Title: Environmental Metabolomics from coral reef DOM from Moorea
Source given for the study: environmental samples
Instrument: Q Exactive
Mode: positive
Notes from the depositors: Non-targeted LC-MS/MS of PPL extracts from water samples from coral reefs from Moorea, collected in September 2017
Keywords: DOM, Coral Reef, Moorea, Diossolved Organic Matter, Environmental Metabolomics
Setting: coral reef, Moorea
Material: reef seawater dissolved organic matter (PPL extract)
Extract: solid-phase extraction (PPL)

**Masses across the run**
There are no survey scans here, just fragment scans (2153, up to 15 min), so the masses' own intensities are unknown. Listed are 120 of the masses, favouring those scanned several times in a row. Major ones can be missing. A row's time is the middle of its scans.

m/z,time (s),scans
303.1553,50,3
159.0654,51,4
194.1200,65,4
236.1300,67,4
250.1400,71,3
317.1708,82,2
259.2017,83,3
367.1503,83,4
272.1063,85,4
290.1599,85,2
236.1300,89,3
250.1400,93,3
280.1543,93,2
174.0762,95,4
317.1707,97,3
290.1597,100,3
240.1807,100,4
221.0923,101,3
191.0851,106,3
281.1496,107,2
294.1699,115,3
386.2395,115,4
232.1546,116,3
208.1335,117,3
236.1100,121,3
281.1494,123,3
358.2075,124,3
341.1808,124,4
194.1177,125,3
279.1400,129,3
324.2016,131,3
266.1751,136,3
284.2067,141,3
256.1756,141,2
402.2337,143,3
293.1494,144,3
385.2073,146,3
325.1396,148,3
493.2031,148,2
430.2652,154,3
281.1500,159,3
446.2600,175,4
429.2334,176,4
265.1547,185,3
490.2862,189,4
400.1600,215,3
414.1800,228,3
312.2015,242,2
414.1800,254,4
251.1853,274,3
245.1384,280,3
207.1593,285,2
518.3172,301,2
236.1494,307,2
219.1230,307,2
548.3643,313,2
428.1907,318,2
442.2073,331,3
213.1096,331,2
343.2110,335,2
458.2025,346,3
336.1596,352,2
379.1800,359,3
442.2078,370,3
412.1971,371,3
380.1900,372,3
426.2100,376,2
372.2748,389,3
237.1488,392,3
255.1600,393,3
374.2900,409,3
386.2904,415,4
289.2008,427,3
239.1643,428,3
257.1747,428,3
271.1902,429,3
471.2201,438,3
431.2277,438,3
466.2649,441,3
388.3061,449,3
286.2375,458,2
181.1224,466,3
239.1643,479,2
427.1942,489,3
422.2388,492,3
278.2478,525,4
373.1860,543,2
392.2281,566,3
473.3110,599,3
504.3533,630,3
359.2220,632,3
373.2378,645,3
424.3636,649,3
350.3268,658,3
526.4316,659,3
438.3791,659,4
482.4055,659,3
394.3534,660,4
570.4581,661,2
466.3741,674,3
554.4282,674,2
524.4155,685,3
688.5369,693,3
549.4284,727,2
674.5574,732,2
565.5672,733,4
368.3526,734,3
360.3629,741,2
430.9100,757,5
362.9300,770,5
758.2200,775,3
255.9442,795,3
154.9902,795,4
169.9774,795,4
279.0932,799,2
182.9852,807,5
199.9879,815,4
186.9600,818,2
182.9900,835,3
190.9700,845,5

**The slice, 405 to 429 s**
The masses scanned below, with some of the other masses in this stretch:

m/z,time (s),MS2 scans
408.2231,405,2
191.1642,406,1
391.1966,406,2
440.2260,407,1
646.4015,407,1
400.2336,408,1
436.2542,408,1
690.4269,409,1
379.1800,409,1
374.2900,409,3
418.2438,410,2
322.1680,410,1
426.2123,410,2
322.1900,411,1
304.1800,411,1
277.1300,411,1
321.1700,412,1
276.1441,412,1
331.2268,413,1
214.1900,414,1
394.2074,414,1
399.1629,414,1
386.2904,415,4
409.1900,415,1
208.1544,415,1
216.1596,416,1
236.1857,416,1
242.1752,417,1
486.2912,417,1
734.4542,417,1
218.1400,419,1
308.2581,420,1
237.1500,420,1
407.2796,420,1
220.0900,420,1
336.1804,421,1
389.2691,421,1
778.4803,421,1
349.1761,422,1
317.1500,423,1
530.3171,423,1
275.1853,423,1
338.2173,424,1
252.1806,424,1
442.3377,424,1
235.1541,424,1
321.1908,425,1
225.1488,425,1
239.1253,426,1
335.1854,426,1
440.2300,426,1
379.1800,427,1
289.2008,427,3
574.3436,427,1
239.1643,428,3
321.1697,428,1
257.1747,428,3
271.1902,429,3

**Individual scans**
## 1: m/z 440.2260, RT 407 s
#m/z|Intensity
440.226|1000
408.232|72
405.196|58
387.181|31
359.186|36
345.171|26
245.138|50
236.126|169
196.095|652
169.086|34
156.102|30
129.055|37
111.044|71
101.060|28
Likely formula C20H35NO8 ([M+Na]+, ion C20H35NNaO8+). Another ion of the same compound would help confirm this.
Peaks:
- m/z 101.060 C5H9O2+
- m/z 111.044 C6H7O2+
- m/z 129.055 C6H9O3+
- m/z 156.102 C8H14NO2+
- m/z 169.086 C9H13O3+
- m/z 196.095 C8H15NNaO3+
- m/z 236.126 C11H19NNaO3+
- m/z 245.138 C12H21O5+
- m/z 440.226 C20H35NNaO8+ precursor

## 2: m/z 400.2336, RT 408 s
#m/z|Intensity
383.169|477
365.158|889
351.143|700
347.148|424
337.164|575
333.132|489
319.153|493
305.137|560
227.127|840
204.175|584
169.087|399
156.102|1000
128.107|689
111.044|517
Best ion formula, uncertain: C20H34NO7+.
Peaks:
- m/z 111.044 C6H7O2+
- m/z 156.102 C8H14NO2+
- m/z 169.087 C9H13O3+
- m/z 204.175 C14H22N+
- m/z 227.127 C12H19O4+
- m/z 337.164 C18H25O6+

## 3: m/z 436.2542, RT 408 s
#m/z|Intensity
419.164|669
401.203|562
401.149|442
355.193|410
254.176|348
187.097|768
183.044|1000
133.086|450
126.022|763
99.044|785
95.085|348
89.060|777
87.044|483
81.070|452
Best ion formula, uncertain: C20H38NO9+. A better scan would help confirm this.
Peaks:
- m/z 81.070 C6H9+
- m/z 87.044 C4H7O2+
- m/z 89.060 C4H9O2+
- m/z 95.085 C7H11+
- m/z 99.044 C5H7O2+
- m/z 133.086 C6H13O3+
- m/z 183.044 C12H7O2+
- m/z 187.097 C9H15O4+
- m/z 254.176 C14H24NO3+

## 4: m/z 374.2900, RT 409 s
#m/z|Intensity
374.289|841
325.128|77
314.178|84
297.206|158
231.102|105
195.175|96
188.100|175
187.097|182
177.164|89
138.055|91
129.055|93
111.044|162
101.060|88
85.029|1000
Best ion formula, uncertain: C20H40NO5+.
Peaks:
- m/z 85.029 C4H5O2+
- m/z 101.060 C5H9O2+
- m/z 111.044 C6H7O2+
- m/z 129.055 C6H9O3+
- m/z 138.055 C7H8NO2+
- m/z 177.164 C13H21+
- m/z 187.097 C9H15O4+
- m/z 195.175 C13H23O+
- m/z 297.206 C17H29O4+
- m/z 374.289 C20H40NO5+ precursor

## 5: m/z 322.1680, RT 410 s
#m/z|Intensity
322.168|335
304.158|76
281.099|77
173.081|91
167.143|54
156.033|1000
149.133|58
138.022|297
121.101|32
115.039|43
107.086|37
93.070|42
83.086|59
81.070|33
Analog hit: FA 11:1 amide of taurine | [M+H]+ | delta +30.0106 | +CH2O. Likely C14H27NO5S, observed as [M+H]+. The formula is firmer than the structure.
Peaks:
- m/z 81.070 C6H9+
- m/z 83.086 C6H11+
- m/z 93.070 C7H9+
- m/z 107.086 C8H11+
- m/z 121.101 C9H13+
- m/z 138.022 C3H8NO3S+
- m/z 149.133 C11H17+
- m/z 156.033 C3H10NO4S+
- m/z 167.143 C11H19O+
- m/z 322.168 C14H28NO5S+ precursor

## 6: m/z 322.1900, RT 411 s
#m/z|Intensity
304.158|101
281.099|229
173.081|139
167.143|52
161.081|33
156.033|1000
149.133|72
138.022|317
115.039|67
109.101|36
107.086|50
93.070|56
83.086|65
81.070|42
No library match. No formula scored well. By mass alone: 167.143 C11H19O+, 149.133 C11H17+, 115.039 C5H7O3+, 93.070 C7H9+, 83.086 C6H11+.

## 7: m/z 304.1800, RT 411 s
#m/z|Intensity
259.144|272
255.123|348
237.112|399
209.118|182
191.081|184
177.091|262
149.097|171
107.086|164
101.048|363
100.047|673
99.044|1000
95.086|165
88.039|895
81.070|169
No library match. No formula scored well. By mass alone: 107.086 C8H11+, 99.044 C5H7O2+, 95.086 C7H11+, 88.039 C3H6NO2+, 81.070 C6H9+.

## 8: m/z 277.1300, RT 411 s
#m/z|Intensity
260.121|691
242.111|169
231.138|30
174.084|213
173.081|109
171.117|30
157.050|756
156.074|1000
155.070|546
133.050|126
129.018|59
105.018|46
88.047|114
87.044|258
Best ion formula, uncertain: C12H21O7+. Some main peaks are unassigned, so the spectrum may be mixed.

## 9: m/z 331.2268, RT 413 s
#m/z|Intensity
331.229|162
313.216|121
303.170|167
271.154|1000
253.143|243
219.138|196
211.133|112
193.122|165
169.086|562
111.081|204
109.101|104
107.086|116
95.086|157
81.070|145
Best ion formula, uncertain: C21H31O3+.
Peaks:
- m/z 81.070 C6H9+
- m/z 95.086 C7H11+
- m/z 107.086 C8H11+
- m/z 109.101 C8H13+
- m/z 111.081 C7H11O+
- m/z 169.086 C9H13O3+
- m/z 193.122 C12H17O2+
- m/z 211.133 C12H19O3+
- m/z 219.138 C14H19O2+
- m/z 313.216 C21H29O2+
- m/z 331.229 C21H31O3+ precursor
Chance of each structure:
- Bezisterim, C#CC1(O)CCC2C3C(O)C=C4CC(O)CCC4(C)C3CCC21C as [M+H]+ 19%
- Alfadolone, CC12CC(=O)C3C(CCC4CC(O)CCC43C)C1CCC2C(=O)CO as [M+H-H2O]+ 3%
- none of these 78%

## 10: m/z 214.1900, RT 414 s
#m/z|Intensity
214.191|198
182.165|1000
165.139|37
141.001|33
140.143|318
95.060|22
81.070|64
Likely formula C11H23N3O ([M+H]+, ion C11H24N3O+).
Peaks:
- m/z 81.070 C6H9+
- m/z 140.143 C9H18N+
- m/z 182.165 C10H20N3+
- m/z 214.191 C11H24N3O+ precursor

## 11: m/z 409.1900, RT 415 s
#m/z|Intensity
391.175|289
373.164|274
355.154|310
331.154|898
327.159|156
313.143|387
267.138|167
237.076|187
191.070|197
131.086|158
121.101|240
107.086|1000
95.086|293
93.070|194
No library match. No formula scored well. By mass alone: 131.086 C10H11+, 121.101 C9H13+, 107.086 C8H11+, 95.086 C7H11+, 93.070 C7H9+.

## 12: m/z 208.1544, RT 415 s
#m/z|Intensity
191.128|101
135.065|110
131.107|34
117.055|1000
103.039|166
Likely formula C9H18O4 ([M+NH4]+, ion C9H22NO4+). Some main peaks are unassigned, so the spectrum may be mixed.

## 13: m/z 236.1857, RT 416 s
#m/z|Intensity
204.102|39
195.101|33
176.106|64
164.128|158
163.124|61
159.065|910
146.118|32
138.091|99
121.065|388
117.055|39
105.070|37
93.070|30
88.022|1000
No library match. No formula scored well. By mass alone: 164.128 C7H18NO3+.

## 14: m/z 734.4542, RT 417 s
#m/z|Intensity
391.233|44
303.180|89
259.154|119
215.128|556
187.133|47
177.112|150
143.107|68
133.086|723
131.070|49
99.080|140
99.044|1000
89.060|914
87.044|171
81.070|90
Likely formula C33H64O16 ([M+NH4]+, ion C33H68NO16+).
Peaks:
- m/z 81.070 C6H9+
- m/z 87.044 C4H7O2+
- m/z 89.060 C4H9O2+
- m/z 99.044 C5H7O2+
- m/z 99.080 C6H11O+
- m/z 131.070 C6H11O3+
- m/z 133.086 C6H13O3+
- m/z 143.107 C8H15O2+
- m/z 177.112 C8H17O4+
- m/z 187.133 C10H19O3+
- m/z 215.128 C11H19O4+
- m/z 259.154 C13H23O5+
- m/z 303.180 C15H27O6+
- m/z 391.233 C19H35O8+

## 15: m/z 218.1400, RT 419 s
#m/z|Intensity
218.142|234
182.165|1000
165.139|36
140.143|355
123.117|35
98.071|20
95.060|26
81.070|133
Likely formula C10H20ClN3 ([M+H]+, ion C10H21ClN3+).
Peaks:
- m/z 81.070 C6H9+
- m/z 140.143 C9H18N+
- m/z 182.165 C10H20N3+
- m/z 218.142 C10H21ClN3+ precursor

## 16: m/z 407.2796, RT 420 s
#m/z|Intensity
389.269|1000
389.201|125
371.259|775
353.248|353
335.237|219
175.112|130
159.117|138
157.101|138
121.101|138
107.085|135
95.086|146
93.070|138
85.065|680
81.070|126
Composition C24H39O5+; not identified further.
Peaks:
- m/z 81.070 C6H9+
- m/z 85.065 C5H9O+
- m/z 93.070 C7H9+
- m/z 95.086 C7H11+
- m/z 107.085 C8H11+
- m/z 121.101 C9H13+
- m/z 157.101 C12H13+
- m/z 159.117 C12H15+
- m/z 175.112 C12H15O+
- m/z 335.237 C24H31O+
- m/z 353.248 C24H33O2+
- m/z 371.259 C24H35O3+
- m/z 389.269 C24H37O4+

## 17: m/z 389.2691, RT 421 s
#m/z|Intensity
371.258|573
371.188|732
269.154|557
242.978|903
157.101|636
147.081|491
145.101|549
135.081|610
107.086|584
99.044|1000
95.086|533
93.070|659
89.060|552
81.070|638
Likely formula C24H36O4 ([M+H]+, ion C24H37O4+).
Peaks:
- m/z 81.070 C6H9+
- m/z 93.070 C7H9+
- m/z 95.086 C7H11+
- m/z 99.044 C5H7O2+
- m/z 107.086 C8H11+
- m/z 135.081 C9H11O+
- m/z 145.101 C11H13+
- m/z 147.081 C10H11O+
- m/z 157.101 C12H13+
- m/z 371.258 C24H35O3+

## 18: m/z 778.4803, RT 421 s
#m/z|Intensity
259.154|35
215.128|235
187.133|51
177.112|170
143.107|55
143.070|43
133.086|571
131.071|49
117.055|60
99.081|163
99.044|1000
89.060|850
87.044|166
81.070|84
Likely formula C35H68O17 ([M+NH4]+, ion C35H72NO17+).
Peaks:
- m/z 81.070 C6H9+
- m/z 87.044 C4H7O2+
- m/z 89.060 C4H9O2+
- m/z 99.044 C5H7O2+
- m/z 99.081 C6H11O+
- m/z 117.055 C5H9O3+
- m/z 131.071 C6H11O3+
- m/z 133.086 C6H13O3+
- m/z 143.070 C7H11O3+
- m/z 143.107 C8H15O2+
- m/z 177.112 C8H17O4+
- m/z 187.133 C10H19O3+
- m/z 215.128 C11H19O4+
Chance of each structure for C35H68O17 [M+NH4]+:
- C#CCOCCOCCOCCOCCOCCOCCOCCOCCOCCOCCOCCOCCOCCOCCOCCOCCO 16%
- none of these 84%

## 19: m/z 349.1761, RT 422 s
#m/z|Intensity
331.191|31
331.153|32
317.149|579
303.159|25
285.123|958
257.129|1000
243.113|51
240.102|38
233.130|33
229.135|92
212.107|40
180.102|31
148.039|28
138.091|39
Likely formula C18H24N2O5 ([M+H]+, ion C18H25N2O5+).
Peaks:
- m/z 212.107 C14H14NO+
- m/z 243.113 C14H15N2O2+
- m/z 257.129 C15H17N2O2+
- m/z 285.123 C16H17N2O3+
- m/z 317.149 C17H21N2O4+

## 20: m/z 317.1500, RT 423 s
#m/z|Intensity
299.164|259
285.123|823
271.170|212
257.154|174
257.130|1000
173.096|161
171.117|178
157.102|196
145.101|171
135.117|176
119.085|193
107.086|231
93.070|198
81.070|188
Likely formula C17H20N2O4 ([M+H]+, ion C17H21N2O4+). A better scan would help confirm this.
Peaks:
- m/z 81.070 C6H9+
- m/z 93.070 C7H9+
- m/z 107.086 C8H11+
- m/z 119.085 C9H11+
- m/z 135.117 C10H15+
- m/z 145.101 C11H13+
- m/z 157.102 C12H13+
- m/z 171.117 C13H15+
- m/z 173.096 C12H13O+
- m/z 285.123 C16H17N2O3+

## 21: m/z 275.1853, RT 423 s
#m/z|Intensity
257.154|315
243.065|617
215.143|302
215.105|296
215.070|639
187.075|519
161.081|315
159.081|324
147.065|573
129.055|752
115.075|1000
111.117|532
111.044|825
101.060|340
Best ion formula, uncertain: C14H27O5+.
Peaks:
- m/z 101.060 C5H9O2+
- m/z 111.044 C6H7O2+
- m/z 111.117 C8H15+
- m/z 115.075 C6H11O2+
- m/z 129.055 C6H9O3+
- m/z 147.065 C6H11O4+
- m/z 159.081 C11H11O+
- m/z 161.081 C7H13O4+
Chance of each structure for C14H26O5 [M+H]+:
- Mono(2-ethyl-5-hydroxyhexyl) adipate, CCC(CCC(C)O)COC(=O)CCCCC(=O)O 8%
- 6-(1-hexoxyethoxy)-6-oxohexanoic acid, CCCCCCOC(C)OC(=O)CCCCC(=O)O 4%
- none of these 88%

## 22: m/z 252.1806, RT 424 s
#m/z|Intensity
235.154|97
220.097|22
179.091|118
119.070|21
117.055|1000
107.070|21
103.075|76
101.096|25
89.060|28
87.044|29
Composition C11H26NO5+; not identified further.
Peaks:
- m/z 103.075 C5H11O2+
- m/z 117.055 C5H9O3+
- m/z 179.091 C7H15O5+
- m/z 235.154 C11H23O5+

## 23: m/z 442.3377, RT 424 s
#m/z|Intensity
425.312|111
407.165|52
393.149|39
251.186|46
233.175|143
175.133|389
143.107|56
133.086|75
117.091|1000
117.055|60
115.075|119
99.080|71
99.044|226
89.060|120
Likely PPG (7), CC(O)COC(C)COC(C)COC(C)COC(C)COC(C)COC(C)CO (C21H44O8, [M+NH4]+). Class: Organooxygen compounds.
Peaks:
- m/z 89.060 C4H9O2+ (piece *COC(C)CO)
- m/z 99.044 C5H7O2+
- m/z 99.080 C6H11O+
- m/z 115.075 C6H11O2+
- m/z 117.055 C5H9O3+
- m/z 117.091 C6H13O2+
- m/z 133.086 C6H13O3+
- m/z 143.107 C8H15O2+
- m/z 175.133 C9H19O3+
- m/z 233.175 C12H25O4+
- m/z 251.186 C12H27O5+
- m/z 425.312 C21H45O8+
Chance of each structure for C21H44O8 [M+NH4]+:
- PPG (7), CC(O)COC(C)COC(C)COC(C)COC(C)COC(C)COC(C)CO 72%
- CC(O)COCC(C)OCC(C)OCC(C)OCC(C)OCC(C)OCC(C)O 4%
- none of these 24%

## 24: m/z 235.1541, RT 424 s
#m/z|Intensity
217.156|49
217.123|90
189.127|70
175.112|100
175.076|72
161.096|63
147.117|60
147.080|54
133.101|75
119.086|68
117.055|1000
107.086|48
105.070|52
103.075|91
Likely formula C11H22O5 ([M+H]+, ion C11H23O5+).
Peaks:
- m/z 103.075 C5H11O2+
- m/z 105.070 C8H9+
- m/z 107.086 C8H11+
- m/z 117.055 C5H9O3+
- m/z 119.086 C9H11+
- m/z 133.101 C10H13+
- m/z 147.080 C10H11O+

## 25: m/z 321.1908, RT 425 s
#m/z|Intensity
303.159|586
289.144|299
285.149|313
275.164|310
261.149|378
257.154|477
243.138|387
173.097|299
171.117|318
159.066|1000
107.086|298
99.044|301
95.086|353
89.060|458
Likely formula C15H28O7 ([M+H]+, ion C15H29O7+). A better scan would help confirm this.
Peaks:
- m/z 89.060 C4H9O2+
- m/z 95.086 C7H11+
- m/z 99.044 C5H7O2+
- m/z 107.086 C8H11+
- m/z 159.066 C7H11O4+
- m/z 171.117 C13H15+
- m/z 173.097 C12H13O+

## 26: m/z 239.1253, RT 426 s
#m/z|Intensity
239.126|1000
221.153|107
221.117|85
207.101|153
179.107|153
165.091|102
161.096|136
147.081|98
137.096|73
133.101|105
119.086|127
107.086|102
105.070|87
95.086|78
Likely formula C11H20O4 ([M+Na]+, ion C11H20NaO4+). A better scan would help confirm this.
Peaks:
- m/z 95.086 C7H11+
- m/z 105.070 C8H9+
- m/z 107.086 C8H11+
- m/z 119.086 C9H11+
- m/z 133.101 C10H13+
- m/z 137.096 C9H13O+
- m/z 147.081 C10H11O+
- m/z 161.096 C11H13O+
- m/z 165.091 C10H13O2+
- m/z 179.107 C11H15O2+
- m/z 239.126 C11H20NaO4+ precursor

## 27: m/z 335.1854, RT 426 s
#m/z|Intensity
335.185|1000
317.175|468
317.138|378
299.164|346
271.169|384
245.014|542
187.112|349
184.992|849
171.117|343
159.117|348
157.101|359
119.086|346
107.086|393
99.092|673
Likely formula C19H26O5 ([M+H]+, ion C19H27O5+).
Peaks:
- m/z 107.086 C8H11+
- m/z 119.086 C9H11+
- m/z 157.101 C12H13+
- m/z 159.117 C12H15+
- m/z 171.117 C13H15+
- m/z 187.112 C13H15O+
- m/z 271.169 C18H23O2+
- m/z 299.164 C19H23O3+
- m/z 317.175 C19H25O4+
- m/z 335.185 C19H27O5+ precursor
Chance of each structure for C19H26O5 [M+H]+:
- gibberellin A10, CC1(O)CC23CC1CCC2C12CCCC(C)(C(=O)O1)C2C3C(=O)O 13%
- CC(C)C1OC(=O)CC2=C1C(O)C1OC(=O)C3(C)CCCC2(C)C13 12%
- CC(C)C1OC(=O)C=C2C1CC1OC(=O)C3(C)C(O)CCC2(C)C13 11%
- CC(CO)C1OC(=O)C=C2C1CC1OC(=O)C3(C)CCCC2(C)C13 7%
- none of these 57%

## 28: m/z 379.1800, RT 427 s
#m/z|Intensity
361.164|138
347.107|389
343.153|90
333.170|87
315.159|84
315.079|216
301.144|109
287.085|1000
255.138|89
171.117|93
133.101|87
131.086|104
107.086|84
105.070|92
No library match. No formula scored well. By mass alone: 171.117 C13H15+, 133.101 C10H13+, 131.086 C10H11+, 107.086 C8H11+, 105.070 C8H9+.

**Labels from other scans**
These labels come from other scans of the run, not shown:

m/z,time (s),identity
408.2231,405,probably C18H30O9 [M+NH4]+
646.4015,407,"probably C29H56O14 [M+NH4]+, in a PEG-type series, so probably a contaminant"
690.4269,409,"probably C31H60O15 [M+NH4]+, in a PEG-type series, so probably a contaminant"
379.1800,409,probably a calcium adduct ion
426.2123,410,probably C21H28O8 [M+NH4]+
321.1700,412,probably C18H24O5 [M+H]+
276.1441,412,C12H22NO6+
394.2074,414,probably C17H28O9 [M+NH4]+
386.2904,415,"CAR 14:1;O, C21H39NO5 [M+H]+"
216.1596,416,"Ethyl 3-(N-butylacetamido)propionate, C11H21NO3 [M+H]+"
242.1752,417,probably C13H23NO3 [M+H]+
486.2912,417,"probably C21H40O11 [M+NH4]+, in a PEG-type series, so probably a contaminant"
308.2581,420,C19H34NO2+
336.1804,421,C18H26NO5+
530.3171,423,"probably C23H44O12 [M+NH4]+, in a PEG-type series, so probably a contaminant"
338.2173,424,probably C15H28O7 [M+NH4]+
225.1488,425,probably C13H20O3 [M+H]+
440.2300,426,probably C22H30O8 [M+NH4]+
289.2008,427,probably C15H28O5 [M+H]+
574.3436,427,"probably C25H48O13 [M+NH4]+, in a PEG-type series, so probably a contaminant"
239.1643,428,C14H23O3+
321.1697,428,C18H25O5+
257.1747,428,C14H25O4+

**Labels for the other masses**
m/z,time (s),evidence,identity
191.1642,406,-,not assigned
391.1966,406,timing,probably [M+H]+ of the molecule that gives 408.2231 (C18H30O9)
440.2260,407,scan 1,probably C20H35NO8 [M+Na]+
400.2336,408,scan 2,tentatively C20H34NO7+
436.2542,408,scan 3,tentatively C20H38NO9+
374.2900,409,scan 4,tentatively C20H40NO5+
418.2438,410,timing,probably [M+H]+ of the molecule that gives 440.2260 (C20H35NO8)
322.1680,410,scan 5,probably C14H27NO5S [M+H]+
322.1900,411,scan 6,not assigned
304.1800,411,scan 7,not assigned
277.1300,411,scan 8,tentatively C12H21O7+ (the spectrum may be mixed)
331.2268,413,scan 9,tentatively C21H31O3+
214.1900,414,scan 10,probably C11H23N3O [M+H]+
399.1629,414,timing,probably [M+Na]+ of the molecule that gives 394.2074 (C17H28O9)
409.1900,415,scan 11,not assigned
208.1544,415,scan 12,probably C9H18O4 [M+NH4]+ (the spectrum may be mixed)
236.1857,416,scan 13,not assigned
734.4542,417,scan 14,"probably C33H64O16 [M+NH4]+, in a PEG-type series, so probably a contaminant"
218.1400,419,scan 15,probably C10H20ClN3 [M+H]+
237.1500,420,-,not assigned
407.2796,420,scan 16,C24H39O5+
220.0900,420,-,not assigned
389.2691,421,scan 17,probably C24H36O4 [M+H]+
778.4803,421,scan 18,"probably C35H68O17 [M+NH4]+, in a PEG-type series, so probably a contaminant"
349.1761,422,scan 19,probably C18H24N2O5 [M+H]+
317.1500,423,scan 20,probably C17H20N2O4 [M+H]+
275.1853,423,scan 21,tentatively C14H27O5+
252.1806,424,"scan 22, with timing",probably [M+NH4]+ of the molecule that gives 235.1541 (C11H22O5)
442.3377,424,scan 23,"likely PPG (7), C21H44O8 [M+NH4]+, usually a lab contaminant"
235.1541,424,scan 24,probably C11H22O5 [M+H]+
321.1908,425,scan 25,probably C15H28O7 [M+H]+
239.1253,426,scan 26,probably C11H20O4 [M+Na]+
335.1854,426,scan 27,probably C19H26O5 [M+H]+
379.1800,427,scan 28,not assigned
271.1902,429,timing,probably [M+H-H2O]+ of the molecule that gives 289.2008 (C15H28O5)

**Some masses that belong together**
- At 405 s, 2 masses probably come from one molecule, C18H30O9: 408.2231 [M+NH4]+ and 391.1966 [M+H]+.
- At 407 s, 2 masses probably come from one molecule, C20H35NO8: 440.2260 [M+Na]+ and 418.2438 [M+H]+.
- At 414 s, 2 masses probably come from one molecule, C17H28O9: 394.2074 [M+NH4]+ and 399.1629 [M+Na]+.
- At 424 s, 2 masses probably come from one molecule, C11H22O5: 235.1541 [M+H]+ and 252.1806 [M+NH4]+.
- At 427 s, 2 masses probably come from one molecule, C15H28O5: 289.2008 [M+H]+ and 271.1902 [M+H-H2O]+.